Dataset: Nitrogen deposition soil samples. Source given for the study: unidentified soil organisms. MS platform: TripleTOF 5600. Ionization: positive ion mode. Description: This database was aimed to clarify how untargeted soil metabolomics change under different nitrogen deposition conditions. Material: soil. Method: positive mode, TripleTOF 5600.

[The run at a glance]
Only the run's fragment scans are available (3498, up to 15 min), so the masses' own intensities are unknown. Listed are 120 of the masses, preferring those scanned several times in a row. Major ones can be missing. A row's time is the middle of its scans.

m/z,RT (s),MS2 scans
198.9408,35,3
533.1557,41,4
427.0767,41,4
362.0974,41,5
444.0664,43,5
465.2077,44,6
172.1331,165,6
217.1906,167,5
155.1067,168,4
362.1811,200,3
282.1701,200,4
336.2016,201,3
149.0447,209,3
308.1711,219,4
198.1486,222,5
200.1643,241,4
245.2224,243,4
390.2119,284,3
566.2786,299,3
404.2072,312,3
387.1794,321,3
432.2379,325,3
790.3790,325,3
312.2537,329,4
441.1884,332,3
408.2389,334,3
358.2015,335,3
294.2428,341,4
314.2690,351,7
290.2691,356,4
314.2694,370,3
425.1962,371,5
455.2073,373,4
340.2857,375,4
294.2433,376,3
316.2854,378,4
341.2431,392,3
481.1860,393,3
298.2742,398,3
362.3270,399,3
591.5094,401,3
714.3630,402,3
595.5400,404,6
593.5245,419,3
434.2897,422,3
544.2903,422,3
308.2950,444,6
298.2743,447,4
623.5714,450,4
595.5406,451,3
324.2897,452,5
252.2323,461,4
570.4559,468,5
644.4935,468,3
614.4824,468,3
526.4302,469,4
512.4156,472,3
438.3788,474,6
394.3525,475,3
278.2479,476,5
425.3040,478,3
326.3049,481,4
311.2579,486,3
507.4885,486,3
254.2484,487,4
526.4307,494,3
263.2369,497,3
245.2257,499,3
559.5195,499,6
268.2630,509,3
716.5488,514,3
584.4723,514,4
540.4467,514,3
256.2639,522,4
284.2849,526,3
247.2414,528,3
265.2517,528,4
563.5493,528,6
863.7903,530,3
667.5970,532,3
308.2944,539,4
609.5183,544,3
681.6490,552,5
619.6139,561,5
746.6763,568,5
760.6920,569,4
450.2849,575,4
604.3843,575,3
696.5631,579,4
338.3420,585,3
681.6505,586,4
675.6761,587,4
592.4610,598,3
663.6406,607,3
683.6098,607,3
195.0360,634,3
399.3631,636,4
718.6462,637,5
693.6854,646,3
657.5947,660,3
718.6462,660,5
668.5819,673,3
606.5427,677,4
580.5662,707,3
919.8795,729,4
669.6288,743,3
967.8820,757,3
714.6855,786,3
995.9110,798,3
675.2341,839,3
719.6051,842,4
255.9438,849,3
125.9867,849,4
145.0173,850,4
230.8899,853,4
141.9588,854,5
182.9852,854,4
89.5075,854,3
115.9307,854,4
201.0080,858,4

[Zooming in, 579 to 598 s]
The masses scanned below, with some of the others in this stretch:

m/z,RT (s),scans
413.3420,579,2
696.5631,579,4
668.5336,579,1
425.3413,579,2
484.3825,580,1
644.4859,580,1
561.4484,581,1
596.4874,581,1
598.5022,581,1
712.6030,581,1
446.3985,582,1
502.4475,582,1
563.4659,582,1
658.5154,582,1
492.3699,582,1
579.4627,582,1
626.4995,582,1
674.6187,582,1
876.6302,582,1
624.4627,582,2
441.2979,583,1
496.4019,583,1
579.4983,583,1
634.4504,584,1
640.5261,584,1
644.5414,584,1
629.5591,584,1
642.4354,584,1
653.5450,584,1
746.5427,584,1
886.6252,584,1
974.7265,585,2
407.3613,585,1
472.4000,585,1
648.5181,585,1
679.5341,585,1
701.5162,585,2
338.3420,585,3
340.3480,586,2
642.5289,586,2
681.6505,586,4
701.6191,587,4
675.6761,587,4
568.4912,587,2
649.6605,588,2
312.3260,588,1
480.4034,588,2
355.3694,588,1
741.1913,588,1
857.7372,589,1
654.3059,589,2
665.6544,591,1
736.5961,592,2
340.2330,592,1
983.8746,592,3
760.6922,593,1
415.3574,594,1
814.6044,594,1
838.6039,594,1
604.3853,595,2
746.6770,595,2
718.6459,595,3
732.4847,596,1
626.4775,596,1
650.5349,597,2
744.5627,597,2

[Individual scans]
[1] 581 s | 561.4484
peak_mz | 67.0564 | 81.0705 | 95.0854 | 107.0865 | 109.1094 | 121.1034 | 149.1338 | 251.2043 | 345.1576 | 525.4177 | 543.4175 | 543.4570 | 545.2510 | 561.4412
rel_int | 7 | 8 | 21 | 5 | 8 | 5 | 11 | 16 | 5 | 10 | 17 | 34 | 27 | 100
Fragments with one fitting formula: 149.1338 C11H17+, 107.0865 C8H11+, 81.0705 C6H9+.

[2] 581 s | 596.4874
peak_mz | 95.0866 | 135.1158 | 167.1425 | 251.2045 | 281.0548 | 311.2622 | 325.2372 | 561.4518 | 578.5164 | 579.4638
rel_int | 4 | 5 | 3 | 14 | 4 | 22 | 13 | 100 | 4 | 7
Composition C35H66NO6+; not identified further. Confidence 1.00. Likely class: Glycerolipids.
Fragment ions: 135.1158 C10H15+; 325.2372 C19H33O4+; 561.4518 C35H61O5+ (H2O + NH3 lost); 579.4638 C35H63O6+ (NH3 lost)

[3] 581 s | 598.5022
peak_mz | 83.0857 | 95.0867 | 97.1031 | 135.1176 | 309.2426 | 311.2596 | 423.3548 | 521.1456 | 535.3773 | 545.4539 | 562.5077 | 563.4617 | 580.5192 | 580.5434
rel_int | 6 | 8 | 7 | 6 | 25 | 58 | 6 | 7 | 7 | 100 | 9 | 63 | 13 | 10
C35H68NO6+; most likely C35H64O6 as [M+NH4]+. No structure assigned. Confidence 0.79.
Fragment ions: 83.0857 C6H11+; 95.0867 C7H11+; 135.1176 C10H15+; 309.2426 C19H33O3+; 311.2596 C19H35O3+; 545.4539 C35H61O4+ (2 H2O + NH3 lost)

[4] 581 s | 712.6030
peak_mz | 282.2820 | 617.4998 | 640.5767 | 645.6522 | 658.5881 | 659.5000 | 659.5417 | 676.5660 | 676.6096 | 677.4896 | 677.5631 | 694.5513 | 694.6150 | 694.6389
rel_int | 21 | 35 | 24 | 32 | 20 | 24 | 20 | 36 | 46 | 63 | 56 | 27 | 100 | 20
Losses from the precursor: H2O + NH3 to 677.5631.

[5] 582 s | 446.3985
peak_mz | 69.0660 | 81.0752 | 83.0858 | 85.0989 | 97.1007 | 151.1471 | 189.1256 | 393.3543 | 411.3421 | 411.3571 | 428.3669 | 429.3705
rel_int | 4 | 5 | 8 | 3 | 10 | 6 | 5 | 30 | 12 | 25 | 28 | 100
Tentative composition C29H52NO2+. Confidence 0.80.
Fragment ions: 83.0858 C6H11+; 97.1007 C7H13+; 151.1471 C11H19+; 393.3543 C29H45+ (2 H2O + NH3 lost); 429.3705 C29H49O2+ (NH3 lost)

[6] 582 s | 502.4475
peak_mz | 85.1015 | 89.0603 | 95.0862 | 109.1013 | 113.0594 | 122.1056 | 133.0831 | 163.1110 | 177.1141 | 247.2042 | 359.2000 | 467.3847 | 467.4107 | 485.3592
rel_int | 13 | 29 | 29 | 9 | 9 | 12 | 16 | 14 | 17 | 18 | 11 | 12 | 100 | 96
C29H60NO5+; most likely C29H56O5 as [M+NH4]+. No structure assigned. Confidence 0.75.
Fragment ions: 85.1015 C6H13+; 95.0862 C7H11+; 109.1013 C8H13+; 113.0594 C6H9O2+; 163.1110 C11H15O+; 247.2042 C17H27O+; 467.4107 C29H55O4+ (H2O + NH3 lost)

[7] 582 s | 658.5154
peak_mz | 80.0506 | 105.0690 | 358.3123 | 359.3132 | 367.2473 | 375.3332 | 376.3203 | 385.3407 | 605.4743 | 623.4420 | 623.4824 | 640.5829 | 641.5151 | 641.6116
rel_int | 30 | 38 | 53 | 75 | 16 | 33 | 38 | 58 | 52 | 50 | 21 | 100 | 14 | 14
Losses from the precursor: H2O + NH3 to 623.4824. Fragments with one fitting formula: 80.0506 C5H6N+.

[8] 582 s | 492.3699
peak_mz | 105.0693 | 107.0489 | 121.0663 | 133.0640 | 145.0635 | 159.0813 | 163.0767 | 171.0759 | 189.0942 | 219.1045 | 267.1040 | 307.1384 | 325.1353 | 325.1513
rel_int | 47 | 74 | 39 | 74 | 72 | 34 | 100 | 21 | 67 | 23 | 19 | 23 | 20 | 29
Tentative composition C29H50NO5+. Confidence 0.59.
Fragment ions: 105.0693 C8H9+; 107.0489 C7H7O+; 121.0663 C8H9O+; 133.0640 C9H9O+; 145.0635 C10H9O+; 159.0813 C11H11O+; 163.0767 C10H11O2+

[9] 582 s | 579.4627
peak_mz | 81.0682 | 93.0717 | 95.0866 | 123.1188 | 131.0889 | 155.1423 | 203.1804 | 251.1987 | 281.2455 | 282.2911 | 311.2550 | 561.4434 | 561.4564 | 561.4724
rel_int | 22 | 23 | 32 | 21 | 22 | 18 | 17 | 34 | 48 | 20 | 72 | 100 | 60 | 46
Tentative composition C35H63O6+.

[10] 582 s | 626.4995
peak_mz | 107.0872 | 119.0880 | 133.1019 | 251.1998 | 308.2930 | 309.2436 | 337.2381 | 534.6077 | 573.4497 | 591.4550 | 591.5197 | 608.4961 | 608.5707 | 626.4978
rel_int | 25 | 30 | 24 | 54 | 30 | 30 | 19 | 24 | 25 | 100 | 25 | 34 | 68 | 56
Tentative composition C36H68NO7+. Confidence 0.57.
Fragment ions: 107.0872 C8H11+; 133.1019 C10H13+; 251.1998 C16H27O2+; 308.2930 C20H38NO+; 309.2436 C19H33O3+; 337.2381 C20H33O4+; 573.4497 C36H61O5+ (2 H2O + NH3 lost); 626.4978 C36H68NO7+ (precursor)

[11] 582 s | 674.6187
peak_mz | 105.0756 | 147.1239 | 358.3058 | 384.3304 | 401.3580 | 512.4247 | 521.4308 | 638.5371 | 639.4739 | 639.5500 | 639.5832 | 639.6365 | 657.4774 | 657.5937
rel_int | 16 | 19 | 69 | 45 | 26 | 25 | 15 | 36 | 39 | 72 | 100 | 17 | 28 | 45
Tentative composition C42H80N3O3+. Another ion of the same compound would help confirm this.

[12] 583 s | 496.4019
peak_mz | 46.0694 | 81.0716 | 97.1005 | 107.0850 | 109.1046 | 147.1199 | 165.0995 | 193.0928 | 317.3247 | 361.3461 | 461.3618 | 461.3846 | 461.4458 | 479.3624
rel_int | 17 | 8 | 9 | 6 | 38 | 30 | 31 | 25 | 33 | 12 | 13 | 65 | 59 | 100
Losses from the precursor: H2O + NH3 to 461.3618. Fragments with one fitting formula: 97.1005 C7H13+, 81.0716 C6H9+.

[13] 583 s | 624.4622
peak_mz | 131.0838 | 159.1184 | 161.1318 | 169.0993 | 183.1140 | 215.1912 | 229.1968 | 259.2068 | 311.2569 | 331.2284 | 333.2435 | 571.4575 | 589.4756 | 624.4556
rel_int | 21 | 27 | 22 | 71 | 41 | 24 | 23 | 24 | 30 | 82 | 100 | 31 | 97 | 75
No annotation.

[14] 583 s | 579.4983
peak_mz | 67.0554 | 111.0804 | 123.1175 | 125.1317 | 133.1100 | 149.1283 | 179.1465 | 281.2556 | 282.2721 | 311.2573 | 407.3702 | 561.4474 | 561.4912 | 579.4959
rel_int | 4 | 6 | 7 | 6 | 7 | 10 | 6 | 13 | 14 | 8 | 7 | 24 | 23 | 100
Tentative composition C36H67O5+.

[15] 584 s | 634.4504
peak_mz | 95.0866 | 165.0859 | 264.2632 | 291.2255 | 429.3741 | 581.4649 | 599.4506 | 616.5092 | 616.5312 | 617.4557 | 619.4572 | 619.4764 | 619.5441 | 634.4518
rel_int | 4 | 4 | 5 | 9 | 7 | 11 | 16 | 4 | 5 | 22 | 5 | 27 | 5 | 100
Fragments with one fitting formula: 95.0866 C7H11+.

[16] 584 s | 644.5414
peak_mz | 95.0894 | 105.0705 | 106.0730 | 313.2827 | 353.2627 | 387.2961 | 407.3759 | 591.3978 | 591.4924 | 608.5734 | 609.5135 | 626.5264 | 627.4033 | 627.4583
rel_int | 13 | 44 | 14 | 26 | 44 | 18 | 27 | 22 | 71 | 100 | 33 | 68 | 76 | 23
Fragments with one fitting formula: 105.0705 C8H9+.

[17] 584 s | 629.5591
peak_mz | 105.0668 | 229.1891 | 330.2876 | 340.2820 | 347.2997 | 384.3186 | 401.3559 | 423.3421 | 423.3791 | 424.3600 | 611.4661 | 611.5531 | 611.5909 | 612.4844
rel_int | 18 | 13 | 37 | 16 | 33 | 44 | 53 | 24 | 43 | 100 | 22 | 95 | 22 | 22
Losses from the precursor: H2O to 611.5531.

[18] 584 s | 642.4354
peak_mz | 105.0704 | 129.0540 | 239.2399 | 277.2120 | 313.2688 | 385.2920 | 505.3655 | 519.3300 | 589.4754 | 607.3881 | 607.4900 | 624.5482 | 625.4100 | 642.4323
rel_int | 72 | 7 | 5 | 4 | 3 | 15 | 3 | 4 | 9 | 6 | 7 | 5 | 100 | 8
Tentative composition C38H60NO7+. Confidence 0.51.
Fragment ions: 105.0704 C8H9+; 129.0540 C6H9O3+; 385.2920 C22H41O5+; 625.4100 C38H57O7+ (NH3 lost); 642.4323 C38H60NO7+ (precursor)
Ranked candidates for C38H56O7 [M+NH4]+: CCCCCCCCCCCCCCCC(=O)OCC(O)C1OC(c2ccc(C)cc2)OC2COC(c3ccc(C)cc3)OC21 (in silico): 0.10; none of these: 0.90

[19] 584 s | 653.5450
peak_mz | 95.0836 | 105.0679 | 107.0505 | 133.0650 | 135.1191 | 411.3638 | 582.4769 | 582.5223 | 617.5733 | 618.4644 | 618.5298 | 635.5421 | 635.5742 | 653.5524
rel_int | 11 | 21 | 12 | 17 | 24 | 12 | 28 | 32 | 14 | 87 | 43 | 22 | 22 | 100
Losses from the precursor: HCl to 617.5733.

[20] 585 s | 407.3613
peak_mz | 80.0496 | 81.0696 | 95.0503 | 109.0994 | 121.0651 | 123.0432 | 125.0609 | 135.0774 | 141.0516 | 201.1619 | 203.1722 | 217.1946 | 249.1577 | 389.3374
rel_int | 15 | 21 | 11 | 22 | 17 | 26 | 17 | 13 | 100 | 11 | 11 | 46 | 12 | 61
No annotation.

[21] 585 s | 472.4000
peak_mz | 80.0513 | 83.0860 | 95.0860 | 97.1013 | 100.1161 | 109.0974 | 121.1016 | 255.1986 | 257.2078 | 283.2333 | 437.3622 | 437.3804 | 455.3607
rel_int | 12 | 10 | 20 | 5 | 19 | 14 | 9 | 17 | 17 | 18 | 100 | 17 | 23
Tentative composition C27H54NO5+.
Fragment ions: 83.0860 C6H11+; 95.0860 C7H11+; 97.1013 C7H13+; 121.1016 C9H13+; 437.3622 C27H49O4+ (H2O + NH3 lost)

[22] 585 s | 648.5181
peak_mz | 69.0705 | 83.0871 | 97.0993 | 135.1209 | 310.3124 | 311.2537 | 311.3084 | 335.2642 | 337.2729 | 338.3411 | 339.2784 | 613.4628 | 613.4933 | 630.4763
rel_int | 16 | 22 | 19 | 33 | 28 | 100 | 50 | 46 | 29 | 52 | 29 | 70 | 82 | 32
Tentative composition C39H70NO6+. This scan alone may not settle the call.

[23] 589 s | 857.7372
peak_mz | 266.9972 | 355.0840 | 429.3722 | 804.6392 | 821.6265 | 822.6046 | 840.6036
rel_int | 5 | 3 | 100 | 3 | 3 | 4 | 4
Tentative composition C58H97O4+. Another ion of the same compound would help confirm this. Confidence 0.81.
Fragment ions: 429.3722 C29H49O2+

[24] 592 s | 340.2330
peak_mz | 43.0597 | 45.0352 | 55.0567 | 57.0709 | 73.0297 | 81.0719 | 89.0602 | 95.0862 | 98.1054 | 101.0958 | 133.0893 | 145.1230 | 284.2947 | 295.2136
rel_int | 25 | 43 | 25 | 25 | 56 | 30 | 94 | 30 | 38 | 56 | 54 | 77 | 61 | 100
Tentative composition C15H34NO7+. This scan alone may not settle the call. Confidence 0.89.
Fragment ions: 45.0352 C2H5O+; 57.0709 C4H9+; 73.0297 C3H5O2+; 89.0602 C4H9O2+; 95.0862 C7H11+; 101.0958 C6H13O+; 145.1230 C8H17O2+; 295.2136 C14H31O6+ (CH3NO lost)

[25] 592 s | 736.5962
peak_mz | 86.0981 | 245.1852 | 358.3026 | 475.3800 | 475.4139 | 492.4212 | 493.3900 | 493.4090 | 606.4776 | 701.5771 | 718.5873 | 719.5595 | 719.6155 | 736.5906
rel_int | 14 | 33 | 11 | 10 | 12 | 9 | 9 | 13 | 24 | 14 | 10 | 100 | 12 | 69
Losses from the precursor: H2O to 718.5873. Fragments with one fitting formula: 86.0981 C5H12N+.

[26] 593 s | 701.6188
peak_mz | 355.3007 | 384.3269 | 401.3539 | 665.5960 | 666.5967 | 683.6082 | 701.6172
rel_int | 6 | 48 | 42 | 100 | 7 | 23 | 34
Tentatively CCCCCCC(O)CCCCCCCCCCC(=O)NCc1cccc(CNC(=O)CCCCCCCCCCC(O)CCCCCC)c1 or a related isomer (C44H80N2O4, [M+H]+). Confidence 0.55.
Fragment ions: 355.3007 C25H39O+; 384.3269 C26H42NO+; 401.3539 C26H45N2O+; 665.5960 C44H77N2O2+ (2 H2O lost); 683.6082 C44H79N2O3+ (H2O lost); 701.6172 C44H81N2O4+ (precursor)

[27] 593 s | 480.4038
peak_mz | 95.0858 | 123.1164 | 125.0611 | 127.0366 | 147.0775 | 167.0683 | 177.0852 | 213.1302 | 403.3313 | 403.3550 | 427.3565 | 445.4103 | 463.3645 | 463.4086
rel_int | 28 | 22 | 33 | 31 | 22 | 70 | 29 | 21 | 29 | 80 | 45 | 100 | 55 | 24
Tentative composition C29H54NO4+. This scan alone may not settle the call. Some main peaks are unassigned, so the spectrum may be mixed.

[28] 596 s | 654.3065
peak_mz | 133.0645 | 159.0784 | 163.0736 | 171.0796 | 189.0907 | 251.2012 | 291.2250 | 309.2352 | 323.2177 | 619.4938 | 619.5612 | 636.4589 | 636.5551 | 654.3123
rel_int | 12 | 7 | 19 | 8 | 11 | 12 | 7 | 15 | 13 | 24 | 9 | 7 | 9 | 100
Tentative composition C39H44NO8+. This scan alone may not settle the call.

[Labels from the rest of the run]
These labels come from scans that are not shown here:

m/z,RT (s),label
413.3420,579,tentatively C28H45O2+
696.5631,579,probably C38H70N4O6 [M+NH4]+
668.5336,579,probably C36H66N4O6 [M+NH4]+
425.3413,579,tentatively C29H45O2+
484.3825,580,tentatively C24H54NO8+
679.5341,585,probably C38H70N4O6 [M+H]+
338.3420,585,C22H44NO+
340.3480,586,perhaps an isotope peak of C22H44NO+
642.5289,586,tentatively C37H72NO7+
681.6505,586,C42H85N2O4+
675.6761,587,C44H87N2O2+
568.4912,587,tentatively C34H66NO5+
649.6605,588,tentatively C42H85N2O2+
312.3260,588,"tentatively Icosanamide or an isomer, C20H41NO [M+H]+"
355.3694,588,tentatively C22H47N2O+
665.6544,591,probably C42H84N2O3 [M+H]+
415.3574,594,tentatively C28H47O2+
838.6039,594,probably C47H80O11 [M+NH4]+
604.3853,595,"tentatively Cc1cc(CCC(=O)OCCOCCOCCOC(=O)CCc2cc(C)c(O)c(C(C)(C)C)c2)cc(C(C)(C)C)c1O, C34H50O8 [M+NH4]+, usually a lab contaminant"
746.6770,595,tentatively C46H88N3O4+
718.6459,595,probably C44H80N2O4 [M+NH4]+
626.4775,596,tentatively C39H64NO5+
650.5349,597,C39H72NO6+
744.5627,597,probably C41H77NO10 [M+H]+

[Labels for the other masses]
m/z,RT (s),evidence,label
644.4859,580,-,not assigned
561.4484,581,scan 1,not assigned
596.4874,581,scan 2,C35H66NO6+
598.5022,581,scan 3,probably C35H64O6 [M+NH4]+
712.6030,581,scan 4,not assigned
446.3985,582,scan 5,tentatively C29H52NO2+
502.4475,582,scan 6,probably C29H56O5 [M+NH4]+
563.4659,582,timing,probably [M+H-H2O]+ of the molecule that gives 598.5022 (C35H64O6)
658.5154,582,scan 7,not assigned
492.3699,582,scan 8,tentatively C29H50NO5+
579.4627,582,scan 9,tentatively C35H63O6+
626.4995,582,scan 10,tentatively C36H68NO7+
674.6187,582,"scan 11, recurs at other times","tentatively C42H80N3O3+ (perhaps background, or a peak's tail)"
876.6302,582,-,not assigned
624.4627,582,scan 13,not assigned
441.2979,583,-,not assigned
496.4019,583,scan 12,not assigned
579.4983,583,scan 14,tentatively C36H67O5+
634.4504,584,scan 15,not assigned
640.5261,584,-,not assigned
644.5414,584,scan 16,not assigned
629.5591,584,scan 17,not assigned
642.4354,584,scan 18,tentatively C38H60NO7+
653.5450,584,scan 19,not assigned
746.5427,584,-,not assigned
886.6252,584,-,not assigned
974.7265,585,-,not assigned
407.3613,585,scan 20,not assigned
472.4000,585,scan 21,tentatively C27H54NO5+
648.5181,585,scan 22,tentatively C39H70NO6+
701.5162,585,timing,probably [M+Na]+ of the molecule that gives 679.5341 (C38H70N4O6)
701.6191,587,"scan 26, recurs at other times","tentatively CCCCCCC(O)CCCCCCCCCCC(=O)NCc1cccc(CNC(=O)CCCCCCCCCCC(O)CCCCCC)c1 or an isomer, C44H80N2O4 [M+H]+, usually a lab contaminant (perhaps background, or a peak's tail)"
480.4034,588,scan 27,tentatively C29H54NO4+ (the spectrum may be mixed)
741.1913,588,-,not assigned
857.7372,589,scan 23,tentatively C58H97O4+
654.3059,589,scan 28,tentatively C39H44NO8+
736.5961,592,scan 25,not assigned
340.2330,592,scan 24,tentatively C15H34NO7+
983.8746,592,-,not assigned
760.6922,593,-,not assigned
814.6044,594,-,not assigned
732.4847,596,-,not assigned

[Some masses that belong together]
- At 581 s, 2 masses probably come from one molecule, C35H64O6: 598.5022 [M+NH4]+ and 563.4659 [M+H-H2O]+.
- At 585 s, 2 masses probably come from one molecule, C38H70N4O6: 679.5341 [M+H]+ and 701.5162 [M+Na]+.